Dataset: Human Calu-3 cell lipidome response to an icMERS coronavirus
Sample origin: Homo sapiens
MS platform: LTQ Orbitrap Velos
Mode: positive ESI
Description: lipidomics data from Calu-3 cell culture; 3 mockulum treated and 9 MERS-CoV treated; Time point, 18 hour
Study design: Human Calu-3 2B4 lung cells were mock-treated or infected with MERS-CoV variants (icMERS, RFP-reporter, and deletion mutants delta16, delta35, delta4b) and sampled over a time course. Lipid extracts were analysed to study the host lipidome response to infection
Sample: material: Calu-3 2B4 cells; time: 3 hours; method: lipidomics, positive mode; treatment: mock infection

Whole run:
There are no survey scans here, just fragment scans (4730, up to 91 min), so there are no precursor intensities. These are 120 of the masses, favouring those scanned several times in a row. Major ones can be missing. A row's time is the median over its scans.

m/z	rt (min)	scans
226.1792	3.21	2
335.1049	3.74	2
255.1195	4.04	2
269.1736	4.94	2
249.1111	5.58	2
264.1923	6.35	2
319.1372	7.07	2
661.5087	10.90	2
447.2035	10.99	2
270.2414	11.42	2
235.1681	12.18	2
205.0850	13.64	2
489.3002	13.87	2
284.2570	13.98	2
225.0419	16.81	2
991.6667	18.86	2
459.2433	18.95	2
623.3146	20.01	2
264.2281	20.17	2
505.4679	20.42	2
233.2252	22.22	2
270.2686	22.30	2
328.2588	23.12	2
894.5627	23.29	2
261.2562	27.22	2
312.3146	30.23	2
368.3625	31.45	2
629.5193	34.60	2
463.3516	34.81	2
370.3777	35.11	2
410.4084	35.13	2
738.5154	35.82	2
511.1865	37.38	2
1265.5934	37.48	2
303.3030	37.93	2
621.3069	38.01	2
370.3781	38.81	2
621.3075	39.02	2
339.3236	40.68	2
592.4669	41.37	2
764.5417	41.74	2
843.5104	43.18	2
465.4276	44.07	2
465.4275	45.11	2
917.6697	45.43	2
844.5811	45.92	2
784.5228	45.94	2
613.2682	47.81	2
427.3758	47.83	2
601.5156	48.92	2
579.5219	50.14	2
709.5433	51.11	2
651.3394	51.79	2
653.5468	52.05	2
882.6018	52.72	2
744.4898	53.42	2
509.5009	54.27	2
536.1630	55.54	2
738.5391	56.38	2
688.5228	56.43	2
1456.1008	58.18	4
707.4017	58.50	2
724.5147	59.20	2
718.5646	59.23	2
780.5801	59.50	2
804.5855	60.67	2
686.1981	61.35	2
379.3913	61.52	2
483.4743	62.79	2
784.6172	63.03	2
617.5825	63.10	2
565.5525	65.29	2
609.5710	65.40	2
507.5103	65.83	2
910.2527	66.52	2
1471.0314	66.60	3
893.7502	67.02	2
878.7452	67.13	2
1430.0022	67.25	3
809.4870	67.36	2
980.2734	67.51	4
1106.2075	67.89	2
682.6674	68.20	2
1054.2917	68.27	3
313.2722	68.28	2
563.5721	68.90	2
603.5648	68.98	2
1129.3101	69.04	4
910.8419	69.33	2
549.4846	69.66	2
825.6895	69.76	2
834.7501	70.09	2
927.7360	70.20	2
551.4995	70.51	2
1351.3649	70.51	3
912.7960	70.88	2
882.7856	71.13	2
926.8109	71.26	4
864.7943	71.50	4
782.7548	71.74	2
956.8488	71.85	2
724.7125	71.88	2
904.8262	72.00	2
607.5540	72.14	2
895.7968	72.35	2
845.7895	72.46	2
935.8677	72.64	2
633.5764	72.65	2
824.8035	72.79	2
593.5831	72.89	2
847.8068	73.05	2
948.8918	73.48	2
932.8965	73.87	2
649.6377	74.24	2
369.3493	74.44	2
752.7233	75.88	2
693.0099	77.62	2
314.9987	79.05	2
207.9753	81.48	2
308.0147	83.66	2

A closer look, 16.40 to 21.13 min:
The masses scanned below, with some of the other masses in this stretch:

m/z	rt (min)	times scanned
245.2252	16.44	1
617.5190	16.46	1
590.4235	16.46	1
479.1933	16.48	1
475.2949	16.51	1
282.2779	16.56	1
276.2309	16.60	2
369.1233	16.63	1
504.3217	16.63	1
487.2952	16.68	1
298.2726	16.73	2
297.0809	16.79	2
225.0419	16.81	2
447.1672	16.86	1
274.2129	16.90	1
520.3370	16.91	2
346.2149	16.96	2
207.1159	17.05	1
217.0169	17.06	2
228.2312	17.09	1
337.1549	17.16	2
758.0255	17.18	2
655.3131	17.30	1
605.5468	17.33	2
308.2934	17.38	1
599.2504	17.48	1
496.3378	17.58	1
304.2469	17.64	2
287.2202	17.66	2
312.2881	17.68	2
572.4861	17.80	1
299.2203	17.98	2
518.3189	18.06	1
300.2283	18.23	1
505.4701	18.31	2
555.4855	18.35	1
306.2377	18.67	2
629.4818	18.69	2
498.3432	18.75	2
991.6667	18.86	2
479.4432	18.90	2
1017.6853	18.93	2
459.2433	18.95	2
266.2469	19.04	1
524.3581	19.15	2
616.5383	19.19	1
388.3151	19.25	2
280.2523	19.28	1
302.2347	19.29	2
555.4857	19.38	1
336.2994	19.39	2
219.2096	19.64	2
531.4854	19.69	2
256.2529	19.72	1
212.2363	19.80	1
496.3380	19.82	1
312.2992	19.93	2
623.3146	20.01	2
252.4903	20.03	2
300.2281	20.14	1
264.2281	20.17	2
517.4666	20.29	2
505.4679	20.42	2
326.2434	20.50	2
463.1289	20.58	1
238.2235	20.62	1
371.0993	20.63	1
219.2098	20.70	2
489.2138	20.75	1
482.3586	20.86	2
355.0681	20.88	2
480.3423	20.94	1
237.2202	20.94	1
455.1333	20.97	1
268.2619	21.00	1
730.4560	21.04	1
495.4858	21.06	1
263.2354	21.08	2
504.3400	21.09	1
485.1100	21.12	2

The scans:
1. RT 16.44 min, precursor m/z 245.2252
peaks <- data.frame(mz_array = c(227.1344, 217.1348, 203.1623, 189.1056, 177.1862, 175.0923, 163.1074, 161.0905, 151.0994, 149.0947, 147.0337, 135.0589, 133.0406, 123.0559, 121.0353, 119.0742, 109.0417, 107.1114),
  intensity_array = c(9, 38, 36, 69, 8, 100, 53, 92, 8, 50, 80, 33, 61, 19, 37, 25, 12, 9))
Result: The ion is C18H29+. This scan alone may not settle the call. Some main peaks are unassigned, so the spectrum may be mixed.

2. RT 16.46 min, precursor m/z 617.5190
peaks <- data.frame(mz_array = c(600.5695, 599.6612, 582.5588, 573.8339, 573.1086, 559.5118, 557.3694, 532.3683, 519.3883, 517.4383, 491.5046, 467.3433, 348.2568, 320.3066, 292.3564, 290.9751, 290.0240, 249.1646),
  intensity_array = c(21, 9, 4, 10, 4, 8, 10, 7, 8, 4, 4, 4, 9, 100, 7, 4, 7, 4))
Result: Ion formula probably C36H70N2NaO4+. This ion alone may not settle the call.

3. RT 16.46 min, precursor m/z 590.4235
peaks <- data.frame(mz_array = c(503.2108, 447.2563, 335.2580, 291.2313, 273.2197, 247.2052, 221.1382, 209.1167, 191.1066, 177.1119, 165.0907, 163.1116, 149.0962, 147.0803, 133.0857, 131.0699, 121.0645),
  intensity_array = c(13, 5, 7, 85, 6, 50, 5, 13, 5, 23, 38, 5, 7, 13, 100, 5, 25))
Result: Tentatively CCCCCCCCCc1ccc(OCCOCCOCCOCCOCCOCCOCCOCCO)cc1 or a related isomer (C31H56O9, [M+NH4]+).
Chance of each structure for C31H56O9 [M+NH4]+:
CCCCCCCCCc1ccc(OCCOCCOCCOCCOCCOCCOCCOCCO)cc1 32%
CCCCCCC(C)(C)c1ccc(OCCOCCOCCOCCOCCOCCOCCOCCO)cc1 6%
CCC(C)CCC(CC)c1ccc(OCCOCCOCCOCCOCCOCCOCCOCCO)cc1 4%
CCCCC(CCCC)c1ccc(OCCOCCOCCOCCOCCOCCOCCOCCO)cc1 4%
CCCCCC(C)(CC)c1ccc(OCCOCCOCCOCCOCCOCCOCCOCCO)cc1 3%
not listed 51%
Peak formulas, by exact mass:
121.0645 C8H9O+
131.0699 C6H11O3+
147.0803 C10H11O+
149.0962 C10H13O+
163.1116 C11H15O+
165.0907 C10H13O2+
191.1066 C12H15O2+
209.1167 C12H17O3+
247.2052 C17H27O+
273.2197 C19H29O+
291.2313 C19H31O2+
447.2563 C22H39O9+

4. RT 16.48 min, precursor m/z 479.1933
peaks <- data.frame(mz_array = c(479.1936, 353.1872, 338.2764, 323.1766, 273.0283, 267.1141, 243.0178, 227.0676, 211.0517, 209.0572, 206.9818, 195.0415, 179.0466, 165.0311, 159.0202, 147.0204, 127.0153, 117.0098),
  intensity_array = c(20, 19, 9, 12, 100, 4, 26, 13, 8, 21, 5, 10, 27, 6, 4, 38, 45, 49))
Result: C21H37O8P2+; most likely C21H36O8P2 as [M+H]+. No structure assigned.
Chance of each structure for C21H36O8P2 [M+H]+:
COP(=O)(OC)OCC1(CO)COP(Oc2ccc(C(C)(C)C)cc2C(C)(C)C)OC1 (in silico) 13%
not listed 87%
Peak formulas, by exact mass:
127.0153 C2H8O4P+
147.0204 C5H8O3P+
165.0311 C5H10O4P+
179.0466 C6H12O4P+
195.0415 C6H12O5P+
206.9818 C2H9O7P2+
209.0572 C7H14O5P+
211.0517 C10H12O3P+
243.0178 C6H13O6P2+
273.0283 C7H15O7P2+
323.1766 C18H28O3P+
353.1872 C19H30O4P+
479.1936 C21H37O8P2+ (precursor)

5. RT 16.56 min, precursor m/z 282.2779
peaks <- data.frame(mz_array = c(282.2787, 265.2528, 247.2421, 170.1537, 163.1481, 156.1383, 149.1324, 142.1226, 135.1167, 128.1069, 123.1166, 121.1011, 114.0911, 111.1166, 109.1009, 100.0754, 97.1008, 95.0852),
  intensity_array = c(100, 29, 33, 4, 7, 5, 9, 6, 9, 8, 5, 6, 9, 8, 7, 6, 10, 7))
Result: A weak lead: FA 18:1 amide, C18H35NO, [M+H]+.
Peak formulas, by exact mass:
95.0852 C7H11+
97.1008 C7H13+
100.0754 C5H10NO+
109.1009 C8H13+
111.1166 C8H15+
114.0911 C6H12NO+
121.1011 C9H13+
123.1166 C9H15+
128.1069 C7H14NO+
135.1167 C10H15+
142.1226 C8H16NO+
149.1324 C11H17+
156.1383 C9H18NO+
170.1537 C10H20NO+
247.2421 C18H31+ (H2O + NH3 lost)
265.2528 C18H33O+ (NH3 lost)
282.2787 C18H36NO+ (precursor)

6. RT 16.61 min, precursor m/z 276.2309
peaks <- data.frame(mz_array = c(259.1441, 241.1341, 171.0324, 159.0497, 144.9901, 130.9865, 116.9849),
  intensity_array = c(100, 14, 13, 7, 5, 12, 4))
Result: The ion is C18H30NO+. This scan alone may not settle the call. Some main peaks are unassigned, so the spectrum may be mixed.

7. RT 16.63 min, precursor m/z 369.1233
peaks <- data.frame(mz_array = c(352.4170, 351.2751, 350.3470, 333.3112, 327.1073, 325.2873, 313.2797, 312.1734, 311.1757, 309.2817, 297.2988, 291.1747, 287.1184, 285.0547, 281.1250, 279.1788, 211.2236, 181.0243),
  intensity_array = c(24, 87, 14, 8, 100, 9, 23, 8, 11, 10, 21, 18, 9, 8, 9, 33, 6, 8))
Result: Ion formula probably C21H22O4P+. This scan alone may not settle the call.

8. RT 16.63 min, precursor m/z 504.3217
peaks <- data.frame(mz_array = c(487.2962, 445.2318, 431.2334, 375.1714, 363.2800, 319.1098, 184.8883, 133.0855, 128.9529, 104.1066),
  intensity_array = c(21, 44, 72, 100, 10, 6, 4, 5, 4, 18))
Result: Ion formula probably C29H47NO4P+.
Chance of each structure for C29H43O4P [M+NH4]+:
CC(C)(C)c1cc2c(c(C(C)(C)C)c1)OP(=O)(O)Oc1c(cc(C(C)(C)C)cc1C(C)(C)C)C2 47%
not listed 53%
Peak formulas, by exact mass:
319.1098 C17H20O4P+
375.1714 C21H28O4P+
431.2334 C25H36O4P+ (C4H11N lost)
487.2962 C29H44O4P+ (NH3 lost)

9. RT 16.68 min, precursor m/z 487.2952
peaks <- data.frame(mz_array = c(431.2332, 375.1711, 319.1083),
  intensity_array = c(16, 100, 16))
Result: Tentatively CC(C)(C)c1cc2c(c(C(C)(C)C)c1)OP(=O)(O)Oc1c(cc(C(C)(C)C)cc1C(C)(C)C)C2 (C29H43O4P, [M+H]+).
Chance of each structure for C29H43O4P [M+H]+:
CC(C)(C)c1cc2c(c(C(C)(C)C)c1)OP(=O)(O)Oc1c(cc(C(C)(C)C)cc1C(C)(C)C)C2 53%
CC(C)(C)c1ccc2c(C(C)(C)C)c1Cc1c(C(C)(C)C)ccc(c1C(C)(C)C)OP(=O)(O)O2 4%
COP1(=O)Oc2c(cc(C(C)(C)C)cc2C(C)(C)C)-c2cc(C(C)(C)C)cc(C(C)(C)C)c2O1 4%
CC(C)(C)c1cc2c(c(C(C)(C)C)c1)Cc1c(cc(C(C)(C)C)cc1C(C)(C)C)OP(=O)(O)O2 4%
not listed 35%
Peak formulas, by exact mass:
319.1083 C17H20O4P+
375.1711 C21H28O4P+
431.2332 C25H36O4P+ (C4H8 lost)

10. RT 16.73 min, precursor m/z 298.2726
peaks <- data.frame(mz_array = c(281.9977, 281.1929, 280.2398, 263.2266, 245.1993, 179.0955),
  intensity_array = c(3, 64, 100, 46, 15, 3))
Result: Ion formula probably C18H36NO2+. This scan alone may not settle the call.

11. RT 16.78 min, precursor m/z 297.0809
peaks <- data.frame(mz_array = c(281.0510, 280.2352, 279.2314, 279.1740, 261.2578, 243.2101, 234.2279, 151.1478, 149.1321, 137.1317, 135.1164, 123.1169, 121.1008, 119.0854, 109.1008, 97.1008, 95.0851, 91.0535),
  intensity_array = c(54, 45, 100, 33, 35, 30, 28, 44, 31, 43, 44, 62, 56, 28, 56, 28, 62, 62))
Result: Small ions: 123.1169 C9H15+, 119.0854 C9H11+, 95.0851 C7H11+, 91.0535 C7H7+. No formula scored well. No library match.

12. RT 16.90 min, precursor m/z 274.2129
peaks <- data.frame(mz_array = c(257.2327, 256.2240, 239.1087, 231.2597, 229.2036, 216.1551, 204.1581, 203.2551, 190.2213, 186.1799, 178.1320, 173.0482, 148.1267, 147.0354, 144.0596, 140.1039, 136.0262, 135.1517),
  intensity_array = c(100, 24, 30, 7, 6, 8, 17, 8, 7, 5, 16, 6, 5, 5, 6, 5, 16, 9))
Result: The ion is C16H29NNaO+. This ion alone may not settle the call. Some main peaks are unassigned, so the spectrum may be mixed.

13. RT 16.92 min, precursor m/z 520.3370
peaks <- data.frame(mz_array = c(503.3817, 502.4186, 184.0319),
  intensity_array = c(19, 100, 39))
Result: The ion is C26H51NO7P+. This scan alone may not settle the call. Some main peaks are unassigned, so the spectrum may be mixed.

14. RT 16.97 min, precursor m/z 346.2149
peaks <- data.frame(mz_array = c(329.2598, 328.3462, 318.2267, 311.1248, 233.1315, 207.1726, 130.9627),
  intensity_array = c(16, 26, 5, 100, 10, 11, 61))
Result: Ion formula probably C24H28NO+. This scan alone may not settle the call. Some main peaks are unassigned, so the spectrum may be mixed.

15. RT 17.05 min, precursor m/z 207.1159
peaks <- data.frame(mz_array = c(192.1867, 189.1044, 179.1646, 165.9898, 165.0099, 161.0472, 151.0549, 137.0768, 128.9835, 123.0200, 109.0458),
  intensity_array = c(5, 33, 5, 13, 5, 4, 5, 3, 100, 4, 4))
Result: The ion is C16H15+. This scan alone may not settle the call. Some main peaks are unassigned, so the spectrum may be mixed.

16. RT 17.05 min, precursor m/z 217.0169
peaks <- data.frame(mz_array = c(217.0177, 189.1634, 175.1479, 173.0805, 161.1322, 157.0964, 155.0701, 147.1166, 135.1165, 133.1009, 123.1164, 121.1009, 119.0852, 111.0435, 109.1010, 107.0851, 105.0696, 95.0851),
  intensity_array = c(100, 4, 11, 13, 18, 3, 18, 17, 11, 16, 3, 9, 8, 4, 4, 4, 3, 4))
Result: No formula scored well. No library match.

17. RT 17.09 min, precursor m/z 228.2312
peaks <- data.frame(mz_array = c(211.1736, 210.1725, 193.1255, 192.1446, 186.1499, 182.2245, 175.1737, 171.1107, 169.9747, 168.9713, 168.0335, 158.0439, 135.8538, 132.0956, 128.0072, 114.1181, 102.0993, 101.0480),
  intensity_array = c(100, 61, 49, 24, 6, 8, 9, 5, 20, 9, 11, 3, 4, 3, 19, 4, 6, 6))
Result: Ion formula probably C14H30NO+. This scan alone may not settle the call. Some main peaks are unassigned, so the spectrum may be mixed.

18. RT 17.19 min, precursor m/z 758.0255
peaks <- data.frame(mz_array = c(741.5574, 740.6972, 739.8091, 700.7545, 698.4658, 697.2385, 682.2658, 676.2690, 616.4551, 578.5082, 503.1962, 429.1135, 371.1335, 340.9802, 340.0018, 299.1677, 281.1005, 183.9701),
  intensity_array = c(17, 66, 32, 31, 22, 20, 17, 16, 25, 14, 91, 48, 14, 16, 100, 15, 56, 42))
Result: Likely siloxane background ion. This scan alone may not settle the call.

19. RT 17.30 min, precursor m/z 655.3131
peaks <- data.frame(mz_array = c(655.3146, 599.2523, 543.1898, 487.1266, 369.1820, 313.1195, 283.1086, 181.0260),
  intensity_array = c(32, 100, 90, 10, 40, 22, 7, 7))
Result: Neutral losses: C4H8 to 599.2523. Tentative formulas, best first: C40H44N2NaO5+, score 0.18. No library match.

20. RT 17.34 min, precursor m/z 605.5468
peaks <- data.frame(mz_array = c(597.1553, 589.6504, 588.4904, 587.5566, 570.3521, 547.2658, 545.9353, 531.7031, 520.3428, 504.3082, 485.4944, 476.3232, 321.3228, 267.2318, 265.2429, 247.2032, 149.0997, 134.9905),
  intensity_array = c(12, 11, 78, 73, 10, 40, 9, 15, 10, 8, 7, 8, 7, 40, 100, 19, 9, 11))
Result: The ion is C39H73O4+. This scan alone may not settle the call.

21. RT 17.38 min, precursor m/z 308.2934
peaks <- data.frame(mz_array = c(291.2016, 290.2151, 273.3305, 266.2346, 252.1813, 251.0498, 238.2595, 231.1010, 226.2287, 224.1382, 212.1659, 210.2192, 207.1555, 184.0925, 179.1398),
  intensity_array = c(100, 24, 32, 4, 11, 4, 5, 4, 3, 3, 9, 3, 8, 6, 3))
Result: The ion is C20H38NO+. This scan alone may not settle the call. Some main peaks are unassigned, so the spectrum may be mixed.

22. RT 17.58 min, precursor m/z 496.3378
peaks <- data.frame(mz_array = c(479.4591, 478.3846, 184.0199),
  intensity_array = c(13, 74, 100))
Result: Ion formula probably C24H51NO7P+. This scan alone may not settle the call. Some main peaks are unassigned, so the spectrum may be mixed.

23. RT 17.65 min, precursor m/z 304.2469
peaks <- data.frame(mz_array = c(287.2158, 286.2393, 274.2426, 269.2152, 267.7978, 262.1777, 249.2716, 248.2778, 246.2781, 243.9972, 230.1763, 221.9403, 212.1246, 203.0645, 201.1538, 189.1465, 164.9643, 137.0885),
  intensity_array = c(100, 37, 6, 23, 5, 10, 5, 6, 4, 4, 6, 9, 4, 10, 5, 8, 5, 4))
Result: Ion formula probably C16H34NO4+. This scan alone may not settle the call. Some main peaks are unassigned, so the spectrum may be mixed.

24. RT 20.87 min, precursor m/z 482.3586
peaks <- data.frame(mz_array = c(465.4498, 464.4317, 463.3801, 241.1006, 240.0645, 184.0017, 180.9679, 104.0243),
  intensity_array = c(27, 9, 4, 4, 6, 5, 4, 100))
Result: The ion is C24H53NO6P+. This scan alone may not settle the call.

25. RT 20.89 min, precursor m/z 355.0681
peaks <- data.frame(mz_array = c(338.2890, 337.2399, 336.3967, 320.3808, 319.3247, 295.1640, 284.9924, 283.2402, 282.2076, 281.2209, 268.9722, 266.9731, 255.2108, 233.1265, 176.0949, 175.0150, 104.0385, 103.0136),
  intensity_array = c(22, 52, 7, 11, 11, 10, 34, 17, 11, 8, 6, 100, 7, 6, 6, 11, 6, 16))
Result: Likely siloxane background ion. This scan alone may not settle the call.

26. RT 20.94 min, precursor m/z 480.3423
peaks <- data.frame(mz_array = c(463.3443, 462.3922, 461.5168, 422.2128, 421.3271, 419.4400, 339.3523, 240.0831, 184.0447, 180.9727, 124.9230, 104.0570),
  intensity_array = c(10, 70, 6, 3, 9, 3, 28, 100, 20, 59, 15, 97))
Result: Ion formula probably C24H51NO6P+. This scan alone may not settle the call.

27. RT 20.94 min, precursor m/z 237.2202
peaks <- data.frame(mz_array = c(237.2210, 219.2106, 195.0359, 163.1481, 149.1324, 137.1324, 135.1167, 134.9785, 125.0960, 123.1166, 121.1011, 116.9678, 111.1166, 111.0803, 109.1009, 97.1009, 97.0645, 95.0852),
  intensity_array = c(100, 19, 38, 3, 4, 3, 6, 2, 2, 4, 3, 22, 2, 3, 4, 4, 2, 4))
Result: The ion is C16H29O+.

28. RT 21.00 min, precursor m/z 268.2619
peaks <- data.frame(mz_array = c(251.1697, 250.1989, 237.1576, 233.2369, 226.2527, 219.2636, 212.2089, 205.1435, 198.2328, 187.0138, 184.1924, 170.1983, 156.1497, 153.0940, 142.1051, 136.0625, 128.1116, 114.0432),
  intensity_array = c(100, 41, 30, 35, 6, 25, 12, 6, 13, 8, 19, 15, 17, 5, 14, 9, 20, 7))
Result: Ion formula probably C17H34NO+. This scan alone may not settle the call. Some main peaks are unassigned, so the spectrum may be mixed.

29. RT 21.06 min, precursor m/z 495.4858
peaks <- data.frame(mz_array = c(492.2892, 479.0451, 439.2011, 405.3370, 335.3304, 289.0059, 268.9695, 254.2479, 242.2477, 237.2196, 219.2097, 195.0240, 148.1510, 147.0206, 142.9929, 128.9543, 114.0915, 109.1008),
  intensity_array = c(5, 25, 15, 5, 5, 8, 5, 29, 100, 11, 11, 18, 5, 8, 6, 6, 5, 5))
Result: Ion formula probably C31H63N2O2+.
Chance of each structure for C31H62N2O2 [M+H]+:
N-[(pentadecanoylamino)methyl]pentadecanamide, CCCCCCCCCCCCCCC(=O)NCNC(=O)CCCCCCCCCCCCCC 45%
not listed 55%
Peak formulas, by exact mass:
109.1008 C8H13+
114.0915 C6H12NO+
219.2097 C16H27+
242.2477 C15H32NO+
254.2479 C16H32NO+
335.3304 C23H43O+

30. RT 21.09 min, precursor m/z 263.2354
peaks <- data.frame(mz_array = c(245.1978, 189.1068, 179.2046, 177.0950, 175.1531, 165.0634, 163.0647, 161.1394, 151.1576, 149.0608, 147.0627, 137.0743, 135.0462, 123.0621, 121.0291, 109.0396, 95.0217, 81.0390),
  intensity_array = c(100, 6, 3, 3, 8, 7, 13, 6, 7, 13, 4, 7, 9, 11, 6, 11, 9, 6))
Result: The ion is C18H31O+. This scan alone may not settle the call. Some main peaks are unassigned, so the spectrum may be mixed.

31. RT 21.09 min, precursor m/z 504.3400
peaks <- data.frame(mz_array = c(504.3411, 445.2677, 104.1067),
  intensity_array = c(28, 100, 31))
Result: C24H52NNaO6P+; most likely C24H52NO6P as [M+Na]+. No structure assigned. Class: Glycerophospholipids.
Peak formulas, by exact mass:
104.1067 C5H14NO+
445.2677 C21H43NaO6P+ (C3H9N lost)
504.3411 C24H52NNaO6P+ (precursor)

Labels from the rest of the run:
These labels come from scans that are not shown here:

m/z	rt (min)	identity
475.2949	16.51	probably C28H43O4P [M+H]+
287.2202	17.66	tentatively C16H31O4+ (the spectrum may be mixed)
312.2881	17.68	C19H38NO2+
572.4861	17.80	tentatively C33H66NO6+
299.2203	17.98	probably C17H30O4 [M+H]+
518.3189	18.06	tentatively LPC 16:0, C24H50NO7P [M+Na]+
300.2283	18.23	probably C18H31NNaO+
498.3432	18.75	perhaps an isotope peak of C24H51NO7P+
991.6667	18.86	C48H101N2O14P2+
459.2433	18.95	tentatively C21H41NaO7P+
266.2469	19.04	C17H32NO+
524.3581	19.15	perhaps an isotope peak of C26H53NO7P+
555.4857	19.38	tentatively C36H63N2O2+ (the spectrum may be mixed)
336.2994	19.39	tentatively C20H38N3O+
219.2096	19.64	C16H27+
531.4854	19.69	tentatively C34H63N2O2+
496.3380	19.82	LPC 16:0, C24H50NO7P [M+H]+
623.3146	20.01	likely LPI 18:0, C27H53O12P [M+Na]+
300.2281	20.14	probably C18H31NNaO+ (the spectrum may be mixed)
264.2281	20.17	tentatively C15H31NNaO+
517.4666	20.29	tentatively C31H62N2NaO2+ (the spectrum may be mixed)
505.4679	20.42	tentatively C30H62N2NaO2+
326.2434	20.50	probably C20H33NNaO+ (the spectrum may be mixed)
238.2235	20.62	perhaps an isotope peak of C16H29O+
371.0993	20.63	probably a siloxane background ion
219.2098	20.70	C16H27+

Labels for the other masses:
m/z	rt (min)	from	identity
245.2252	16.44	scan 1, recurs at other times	probably C18H29+ (the spectrum may be mixed) (perhaps background, or a peak's tail)
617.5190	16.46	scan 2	tentatively C36H70N2NaO4+
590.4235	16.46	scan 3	tentatively CCCCCCCCCc1ccc(OCCOCCOCCOCCOCCOCCOCCOCCO)cc1 or an isomer, C31H56O9 [M+NH4]+, usually a lab contaminant
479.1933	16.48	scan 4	probably C21H36O8P2 [M+H]+
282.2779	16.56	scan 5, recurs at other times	tentatively FA 18:1 amide, C18H35NO [M+H]+, usually a lab contaminant (perhaps background, or a peak's tail)
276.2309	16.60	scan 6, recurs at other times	probably C18H30NO+ (the spectrum may be mixed) (perhaps background, or a peak's tail)
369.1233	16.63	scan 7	tentatively C21H22O4P+
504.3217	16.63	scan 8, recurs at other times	tentatively C29H47NO4P+ (perhaps background, or a peak's tail)
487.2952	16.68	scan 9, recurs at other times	tentatively CC(C)(C)c1cc2c(c(C(C)(C)C)c1)OP(=O)(O)Oc1c(cc(C(C)(C)C)cc1C(C)(C)C)C2, C29H43O4P [M+H]+, usually a lab contaminant (perhaps background, or a peak's tail)
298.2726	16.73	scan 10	tentatively C18H36NO2+
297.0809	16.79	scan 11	unlabelled
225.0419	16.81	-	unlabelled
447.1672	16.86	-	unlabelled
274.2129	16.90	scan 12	probably C16H29NNaO+ (the spectrum may be mixed)
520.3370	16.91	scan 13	probably C26H51NO7P+ (the spectrum may be mixed)
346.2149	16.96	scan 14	tentatively C24H28NO+ (the spectrum may be mixed)
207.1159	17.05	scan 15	probably C16H15+ (the spectrum may be mixed)
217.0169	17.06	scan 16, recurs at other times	unlabelled (perhaps background, or a peak's tail)
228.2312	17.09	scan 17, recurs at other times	tentatively C14H30NO+ (the spectrum may be mixed) (perhaps background, or a peak's tail)
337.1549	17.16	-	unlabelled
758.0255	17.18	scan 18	probably a siloxane background ion
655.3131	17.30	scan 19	unlabelled
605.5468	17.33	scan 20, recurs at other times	probably C39H73O4+ (perhaps background, or a peak's tail)
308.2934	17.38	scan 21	probably C20H38NO+ (the spectrum may be mixed)
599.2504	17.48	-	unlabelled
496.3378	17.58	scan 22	tentatively C24H51NO7P+ (the spectrum may be mixed)
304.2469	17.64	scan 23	tentatively C16H34NO4+ (the spectrum may be mixed)
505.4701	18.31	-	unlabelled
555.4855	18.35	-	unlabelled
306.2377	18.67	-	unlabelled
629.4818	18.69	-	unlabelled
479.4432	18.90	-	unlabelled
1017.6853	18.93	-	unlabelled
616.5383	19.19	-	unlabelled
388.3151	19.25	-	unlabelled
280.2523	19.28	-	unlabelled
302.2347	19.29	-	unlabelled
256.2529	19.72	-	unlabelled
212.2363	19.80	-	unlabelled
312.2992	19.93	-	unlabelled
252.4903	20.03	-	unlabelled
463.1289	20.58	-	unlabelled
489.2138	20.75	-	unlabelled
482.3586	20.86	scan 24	probably C24H53NO6P+
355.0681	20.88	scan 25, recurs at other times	probably a siloxane background ion (perhaps background, or a peak's tail)
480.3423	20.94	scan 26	tentatively C24H51NO6P+
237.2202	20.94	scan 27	probably C16H29O+
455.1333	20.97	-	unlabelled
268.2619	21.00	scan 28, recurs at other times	tentatively C17H34NO+ (the spectrum may be mixed) (perhaps background, or a peak's tail)
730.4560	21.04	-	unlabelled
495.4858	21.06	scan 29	tentatively C31H63N2O2+
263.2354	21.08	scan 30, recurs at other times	probably C18H31O+ (the spectrum may be mixed) (perhaps background, or a peak's tail)
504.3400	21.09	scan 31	probably C24H52NO6P [M+Na]+
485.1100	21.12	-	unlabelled